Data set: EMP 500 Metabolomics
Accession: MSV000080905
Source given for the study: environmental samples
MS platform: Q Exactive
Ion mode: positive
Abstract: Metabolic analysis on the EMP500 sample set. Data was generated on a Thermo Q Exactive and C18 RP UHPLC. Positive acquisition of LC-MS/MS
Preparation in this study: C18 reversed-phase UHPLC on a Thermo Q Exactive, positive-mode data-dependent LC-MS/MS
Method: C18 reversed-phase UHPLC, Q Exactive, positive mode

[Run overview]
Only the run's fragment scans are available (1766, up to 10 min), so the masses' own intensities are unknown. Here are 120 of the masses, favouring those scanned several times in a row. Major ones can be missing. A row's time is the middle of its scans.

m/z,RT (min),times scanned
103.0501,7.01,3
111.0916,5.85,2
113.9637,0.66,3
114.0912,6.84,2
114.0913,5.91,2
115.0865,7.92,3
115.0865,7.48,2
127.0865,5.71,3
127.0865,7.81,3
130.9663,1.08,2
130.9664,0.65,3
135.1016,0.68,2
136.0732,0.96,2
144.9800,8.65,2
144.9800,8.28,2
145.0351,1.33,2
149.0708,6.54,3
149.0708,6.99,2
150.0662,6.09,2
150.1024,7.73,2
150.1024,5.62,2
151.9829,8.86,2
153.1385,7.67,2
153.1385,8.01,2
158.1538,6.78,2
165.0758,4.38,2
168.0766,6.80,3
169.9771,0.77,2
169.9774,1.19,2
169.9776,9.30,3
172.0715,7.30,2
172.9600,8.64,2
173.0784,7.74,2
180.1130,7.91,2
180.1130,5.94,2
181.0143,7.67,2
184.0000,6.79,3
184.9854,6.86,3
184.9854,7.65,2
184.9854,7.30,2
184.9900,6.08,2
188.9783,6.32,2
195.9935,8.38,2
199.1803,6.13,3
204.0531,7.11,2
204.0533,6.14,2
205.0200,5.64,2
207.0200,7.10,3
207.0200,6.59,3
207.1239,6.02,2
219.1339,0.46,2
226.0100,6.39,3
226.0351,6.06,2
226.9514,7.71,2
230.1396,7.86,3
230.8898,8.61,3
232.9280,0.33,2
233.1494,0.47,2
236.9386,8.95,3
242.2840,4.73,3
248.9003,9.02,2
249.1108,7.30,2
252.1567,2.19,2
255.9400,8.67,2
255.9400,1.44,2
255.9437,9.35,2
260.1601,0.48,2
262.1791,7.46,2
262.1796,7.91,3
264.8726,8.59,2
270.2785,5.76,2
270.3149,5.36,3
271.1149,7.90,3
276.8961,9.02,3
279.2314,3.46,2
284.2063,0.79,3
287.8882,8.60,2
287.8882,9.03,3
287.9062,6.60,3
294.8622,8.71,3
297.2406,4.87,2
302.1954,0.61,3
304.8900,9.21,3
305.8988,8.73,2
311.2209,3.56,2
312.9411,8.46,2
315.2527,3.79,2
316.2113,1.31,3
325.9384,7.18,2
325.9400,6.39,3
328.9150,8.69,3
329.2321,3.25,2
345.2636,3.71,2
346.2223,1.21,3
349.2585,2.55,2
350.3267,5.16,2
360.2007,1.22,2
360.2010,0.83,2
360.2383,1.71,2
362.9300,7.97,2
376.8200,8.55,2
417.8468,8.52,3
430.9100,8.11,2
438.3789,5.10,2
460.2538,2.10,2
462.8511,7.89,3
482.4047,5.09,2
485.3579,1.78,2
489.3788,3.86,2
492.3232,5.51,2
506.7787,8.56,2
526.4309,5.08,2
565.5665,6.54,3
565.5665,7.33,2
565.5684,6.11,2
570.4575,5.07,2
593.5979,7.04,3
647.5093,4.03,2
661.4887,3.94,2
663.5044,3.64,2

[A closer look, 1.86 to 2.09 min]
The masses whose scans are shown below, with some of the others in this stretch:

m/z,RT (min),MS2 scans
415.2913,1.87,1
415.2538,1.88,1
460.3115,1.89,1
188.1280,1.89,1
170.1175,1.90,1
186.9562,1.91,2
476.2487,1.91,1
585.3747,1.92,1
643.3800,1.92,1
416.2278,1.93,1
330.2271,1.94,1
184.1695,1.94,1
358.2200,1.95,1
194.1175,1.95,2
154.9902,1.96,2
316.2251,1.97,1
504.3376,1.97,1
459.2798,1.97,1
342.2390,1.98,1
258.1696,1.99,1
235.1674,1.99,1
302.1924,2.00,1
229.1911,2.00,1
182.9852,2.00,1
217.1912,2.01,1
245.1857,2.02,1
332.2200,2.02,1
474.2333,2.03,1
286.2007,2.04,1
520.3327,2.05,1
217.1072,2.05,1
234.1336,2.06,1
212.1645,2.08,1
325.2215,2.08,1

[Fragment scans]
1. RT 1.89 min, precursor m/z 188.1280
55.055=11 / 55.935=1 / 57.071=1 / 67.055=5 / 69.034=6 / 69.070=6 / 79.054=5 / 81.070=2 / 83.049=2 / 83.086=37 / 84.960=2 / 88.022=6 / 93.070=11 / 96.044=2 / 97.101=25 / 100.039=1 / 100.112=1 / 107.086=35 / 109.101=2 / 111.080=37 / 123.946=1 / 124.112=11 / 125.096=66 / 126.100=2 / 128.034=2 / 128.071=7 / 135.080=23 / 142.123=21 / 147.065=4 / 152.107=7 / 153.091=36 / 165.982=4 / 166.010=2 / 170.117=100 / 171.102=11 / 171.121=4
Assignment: Losses from the precursor: H2O to 170.117, H2O + NH3 to 153.091, CH2O2 to 142.123, CH2O2 + H2O to 124.112. Tentatively 9-amino-9-oxononanoic acid, NC(=O)CCCCCCCC(=O)O (C9H17NO3, [M+H]+).
Candidates for C9H17NO3 [M+H]+, with the chance of each: 9-amino-9-oxononanoic acid, NC(=O)CCCCCCCC(=O)O 51% | 8-amino-7-oxononanoic acid, CC(N)C(=O)CCCCCC(=O)O 7% | 8-amino-2-methyl-8-oxooctanoic acid, CC(CCCCCC(N)=O)C(=O)O 5% | something else 37%

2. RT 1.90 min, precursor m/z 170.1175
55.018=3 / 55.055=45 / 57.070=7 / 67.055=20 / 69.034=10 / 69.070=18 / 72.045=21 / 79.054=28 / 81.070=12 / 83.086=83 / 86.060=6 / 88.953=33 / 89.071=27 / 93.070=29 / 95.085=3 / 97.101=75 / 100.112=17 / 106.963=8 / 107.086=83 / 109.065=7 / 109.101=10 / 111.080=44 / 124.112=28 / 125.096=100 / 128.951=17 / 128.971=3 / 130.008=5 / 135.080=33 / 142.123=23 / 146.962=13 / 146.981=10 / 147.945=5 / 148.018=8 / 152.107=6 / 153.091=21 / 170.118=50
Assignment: Comes out with scan 1, and together they fit one molecule, C9H17NO3, as [M+H]+ there and [M+H-H2O]+ here. So this ion is probably C9H16NO2+.

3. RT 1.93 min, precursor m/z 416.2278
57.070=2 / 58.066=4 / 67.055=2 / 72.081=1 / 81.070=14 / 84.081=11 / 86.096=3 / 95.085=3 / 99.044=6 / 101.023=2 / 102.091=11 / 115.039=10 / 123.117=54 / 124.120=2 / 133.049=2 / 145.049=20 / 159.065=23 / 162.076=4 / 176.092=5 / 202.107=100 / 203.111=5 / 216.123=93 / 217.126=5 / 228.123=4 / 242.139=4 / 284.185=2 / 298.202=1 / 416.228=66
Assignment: C20H34NO8+; most likely C20H33NO8 as [M+H]+. No structure assigned.

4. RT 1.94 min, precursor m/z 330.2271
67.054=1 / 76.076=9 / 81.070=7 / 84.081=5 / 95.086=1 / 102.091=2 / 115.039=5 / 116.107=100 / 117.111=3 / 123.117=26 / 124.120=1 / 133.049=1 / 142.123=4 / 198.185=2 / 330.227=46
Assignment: C17H32NO5+; most likely C17H31NO5 as [M+H]+. No structure assigned.
Candidates for C17H31NO5 [M+H]+, with the chance of each: COCCN1C(C)(C)CC(OC(=O)CCCC(=O)O)CC1(C)C (in silico) 9% | COCCN1C(C)(C)CC(OC(=O)CCC(=O)OC)CC1(C)C (in silico) 6% | something else 85%

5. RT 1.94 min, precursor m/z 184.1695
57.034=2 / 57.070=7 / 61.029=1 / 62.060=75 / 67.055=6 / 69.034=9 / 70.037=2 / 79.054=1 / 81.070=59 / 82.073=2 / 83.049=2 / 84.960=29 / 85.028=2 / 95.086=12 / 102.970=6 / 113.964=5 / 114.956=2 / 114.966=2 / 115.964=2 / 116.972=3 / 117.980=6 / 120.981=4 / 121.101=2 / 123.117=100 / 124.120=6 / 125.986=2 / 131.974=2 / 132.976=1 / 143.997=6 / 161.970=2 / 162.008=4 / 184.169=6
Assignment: The ion is C11H22NO+.

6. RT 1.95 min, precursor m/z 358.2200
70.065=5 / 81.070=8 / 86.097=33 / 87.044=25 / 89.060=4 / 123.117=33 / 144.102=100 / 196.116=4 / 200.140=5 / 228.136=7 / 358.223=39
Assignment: Best ion formula, uncertain: C18H32NO6+. This scan alone may not settle the call.

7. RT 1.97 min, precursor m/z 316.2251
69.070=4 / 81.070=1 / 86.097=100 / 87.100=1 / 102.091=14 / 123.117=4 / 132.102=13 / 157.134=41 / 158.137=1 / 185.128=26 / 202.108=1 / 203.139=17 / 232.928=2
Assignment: C15H30N3O4+; most likely C15H29N3O4 as [M+H]+. No structure assigned.

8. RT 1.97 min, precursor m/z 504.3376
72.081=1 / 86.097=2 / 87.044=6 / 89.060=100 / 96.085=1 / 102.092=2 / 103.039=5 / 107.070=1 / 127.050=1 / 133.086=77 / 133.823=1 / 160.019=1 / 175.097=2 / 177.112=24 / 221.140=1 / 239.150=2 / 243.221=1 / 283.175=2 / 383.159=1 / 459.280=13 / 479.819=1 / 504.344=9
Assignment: Losses from the precursor: C2H7N to 459.280. Tentatively CCOCCOCCOCCOCCOCCOCCOCCOCCOCCOCCO (C22H46O11, [M+NH4]+).
Candidates for C22H46O11 [M+NH4]+, with the chance of each: CCOCCOCCOCCOCCOCCOCCOCCOCCOCCOCCO 64% | OCCOCCOCCOCCOCCCCOCCOCCOCCOCCOCCO 3% | something else 33%

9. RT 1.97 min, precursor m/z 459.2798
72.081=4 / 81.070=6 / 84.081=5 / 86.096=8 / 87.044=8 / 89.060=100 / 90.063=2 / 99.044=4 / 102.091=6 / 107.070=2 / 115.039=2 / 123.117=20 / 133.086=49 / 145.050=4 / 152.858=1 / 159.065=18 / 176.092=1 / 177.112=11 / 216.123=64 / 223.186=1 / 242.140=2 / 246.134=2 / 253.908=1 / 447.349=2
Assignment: [M+H]+ of C20H42O11, probably decaethylene glycol, OCCOCCOCCOCCOCCOCCOCCOCCOCCOCCO.
Candidates for C20H42O11 [M+H]+, with the chance of each: decaethylene glycol, OCCOCCOCCOCCOCCOCCOCCOCCOCCOCCO 75% | something else 25%

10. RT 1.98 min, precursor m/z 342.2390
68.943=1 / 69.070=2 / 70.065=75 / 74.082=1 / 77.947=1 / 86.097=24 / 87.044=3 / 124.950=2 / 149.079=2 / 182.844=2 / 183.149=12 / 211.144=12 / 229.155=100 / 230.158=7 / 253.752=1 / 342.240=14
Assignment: [M+H]+, C17H31N3O4, CCC(C)C(N)C(=O)N1CCCC1C(=O)NC(C(=O)O)C(C)CC, diprotin A [level 2] No standard was run, so an isomer is possible.

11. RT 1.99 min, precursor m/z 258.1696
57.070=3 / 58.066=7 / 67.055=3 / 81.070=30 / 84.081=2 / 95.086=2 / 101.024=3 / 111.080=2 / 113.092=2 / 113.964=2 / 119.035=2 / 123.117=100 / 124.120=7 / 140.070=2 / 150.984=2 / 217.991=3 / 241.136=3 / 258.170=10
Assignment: C13H24NO4+; most likely C13H20O4 as [M+NH4]+. No structure assigned.

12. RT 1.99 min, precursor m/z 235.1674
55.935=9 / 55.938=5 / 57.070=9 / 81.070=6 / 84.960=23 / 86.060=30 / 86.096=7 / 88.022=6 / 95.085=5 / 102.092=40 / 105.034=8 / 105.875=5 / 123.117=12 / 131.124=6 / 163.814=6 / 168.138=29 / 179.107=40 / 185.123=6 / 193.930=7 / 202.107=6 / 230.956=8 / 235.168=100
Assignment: By mass alone: 123.117 C9H15+, 95.085 C7H11+, 86.096 C5H12N+, 81.070 C6H9+, 57.070 C4H9+.

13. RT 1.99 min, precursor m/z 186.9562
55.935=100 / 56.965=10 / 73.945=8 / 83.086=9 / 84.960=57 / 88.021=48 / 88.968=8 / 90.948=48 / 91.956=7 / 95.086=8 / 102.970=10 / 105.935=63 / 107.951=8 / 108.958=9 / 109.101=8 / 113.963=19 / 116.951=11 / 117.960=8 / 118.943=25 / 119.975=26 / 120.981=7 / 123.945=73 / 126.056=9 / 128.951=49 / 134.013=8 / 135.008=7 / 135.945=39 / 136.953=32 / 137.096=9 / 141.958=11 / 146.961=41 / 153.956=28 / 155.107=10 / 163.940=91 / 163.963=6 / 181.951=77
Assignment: Reads as inorganic or metal-containing ion.

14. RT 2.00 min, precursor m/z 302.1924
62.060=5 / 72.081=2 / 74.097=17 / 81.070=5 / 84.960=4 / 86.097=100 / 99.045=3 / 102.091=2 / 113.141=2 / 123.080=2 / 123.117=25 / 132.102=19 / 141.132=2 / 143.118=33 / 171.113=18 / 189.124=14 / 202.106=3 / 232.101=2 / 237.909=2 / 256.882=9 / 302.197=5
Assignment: Best ion formula, uncertain: C13H29NNaO5+. Another ion of the same compound would help confirm this.

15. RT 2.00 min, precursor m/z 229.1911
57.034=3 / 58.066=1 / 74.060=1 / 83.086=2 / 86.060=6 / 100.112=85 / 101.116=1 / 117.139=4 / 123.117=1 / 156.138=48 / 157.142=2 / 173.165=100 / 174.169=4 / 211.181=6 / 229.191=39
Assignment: [M+H]+ of C12H24N2O2, probably N-[6-(propanoylamino)hexyl]propanamide, CCC(=O)NCCCCCCNC(=O)CC. Likely class: Carboxylic acids and derivatives.
Candidates for C12H24N2O2 [M+H]+, with the chance of each: N-[6-(propanoylamino)hexyl]propanamide, CCC(=O)NCCCCCCNC(=O)CC 74% | something else 26%

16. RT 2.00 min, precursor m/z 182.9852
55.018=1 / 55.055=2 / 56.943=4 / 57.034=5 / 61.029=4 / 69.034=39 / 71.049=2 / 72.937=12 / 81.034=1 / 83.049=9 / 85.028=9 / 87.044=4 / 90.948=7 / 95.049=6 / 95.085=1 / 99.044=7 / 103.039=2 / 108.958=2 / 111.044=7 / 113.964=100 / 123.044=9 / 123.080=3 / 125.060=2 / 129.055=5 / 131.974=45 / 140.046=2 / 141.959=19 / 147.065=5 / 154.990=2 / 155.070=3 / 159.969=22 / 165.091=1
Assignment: Probably not a sample metabolite as such: iron adduct ion, FeC5H7N2O2+. This scan alone may not settle the call.

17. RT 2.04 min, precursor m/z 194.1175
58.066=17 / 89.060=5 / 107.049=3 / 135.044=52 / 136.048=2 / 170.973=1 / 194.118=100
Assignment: Losses from the precursor: C3H9N to 135.044. C11H16NO2+; most likely C11H16NO2 as [M]+. No structure assigned.
Candidates for C11H16NO2 [M]+, with the chance of each: (4-carboxyphenyl)methyl-trimethylazanium, C[N+](C)(C)Cc1ccc(C(=O)O)cc1 57% | (3-carboxyphenyl)methyl-trimethylazanium, C[N+](C)(C)Cc1cccc(C(=O)O)c1 6% | something else 37%

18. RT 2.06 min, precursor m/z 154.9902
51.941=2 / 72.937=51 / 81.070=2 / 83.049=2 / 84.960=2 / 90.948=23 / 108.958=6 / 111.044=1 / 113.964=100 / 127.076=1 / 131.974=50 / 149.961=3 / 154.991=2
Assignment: Reads as inorganic or metal-containing ion.

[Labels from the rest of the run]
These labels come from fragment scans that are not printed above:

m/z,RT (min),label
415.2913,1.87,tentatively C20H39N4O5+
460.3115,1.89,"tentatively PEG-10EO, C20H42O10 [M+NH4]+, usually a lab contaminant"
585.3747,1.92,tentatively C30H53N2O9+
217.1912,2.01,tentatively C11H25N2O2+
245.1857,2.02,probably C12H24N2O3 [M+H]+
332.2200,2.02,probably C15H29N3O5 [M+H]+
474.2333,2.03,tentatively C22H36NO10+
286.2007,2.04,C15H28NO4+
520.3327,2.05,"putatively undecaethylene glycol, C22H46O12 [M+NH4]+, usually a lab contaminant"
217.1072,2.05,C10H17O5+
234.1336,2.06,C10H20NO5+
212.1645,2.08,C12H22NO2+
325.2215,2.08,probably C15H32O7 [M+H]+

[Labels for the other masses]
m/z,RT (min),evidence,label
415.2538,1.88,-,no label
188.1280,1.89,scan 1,"tentatively 9-amino-9-oxononanoic acid, C9H17NO3 [M+H]+"
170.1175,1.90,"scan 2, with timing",probably [M+H-H2O]+ of the molecule that gives 188.1280 (tentatively 9-amino-9-oxononanoic acid)
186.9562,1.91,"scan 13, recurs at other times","probably an inorganic or metal-containing ion (perhaps background, or a peak's tail)"
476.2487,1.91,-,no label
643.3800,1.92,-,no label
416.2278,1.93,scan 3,probably C20H33NO8 [M+H]+
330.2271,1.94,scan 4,probably C17H31NO5 [M+H]+
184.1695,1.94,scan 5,C11H22NO+
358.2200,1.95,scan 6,tentatively C18H32NO6+
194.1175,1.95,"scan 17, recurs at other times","probably C11H16NO2 [M]+ (perhaps background, or a peak's tail)"
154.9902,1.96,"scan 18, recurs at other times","probably an inorganic or metal-containing ion (perhaps background, or a peak's tail)"
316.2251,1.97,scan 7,probably C15H29N3O4 [M+H]+
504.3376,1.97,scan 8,"tentatively CCOCCOCCOCCOCCOCCOCCOCCOCCOCCOCCO, C22H46O11 [M+NH4]+, usually a lab contaminant"
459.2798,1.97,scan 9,"likely decaethylene glycol, C20H42O11 [M+H]+, usually a lab contaminant"
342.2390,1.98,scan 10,"putatively diprotin A or an isomer, C17H31N3O4 [M+H]+"
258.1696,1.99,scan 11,probably C13H20O4 [M+NH4]+
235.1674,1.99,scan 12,no label
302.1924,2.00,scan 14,tentatively C13H29NNaO5+
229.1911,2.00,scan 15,"likely N-[6-(propanoylamino)hexyl]propanamide, C12H24N2O2 [M+H]+"
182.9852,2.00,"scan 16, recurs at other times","probably an iron adduct ion (perhaps background, or a peak's tail)"

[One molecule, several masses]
- At 1.89 min, 2 masses probably come from one molecule, tentatively 9-amino-9-oxononanoic acid (C9H17NO3): 188.1280 [M+H]+ and 170.1175 [M+H-H2O]+.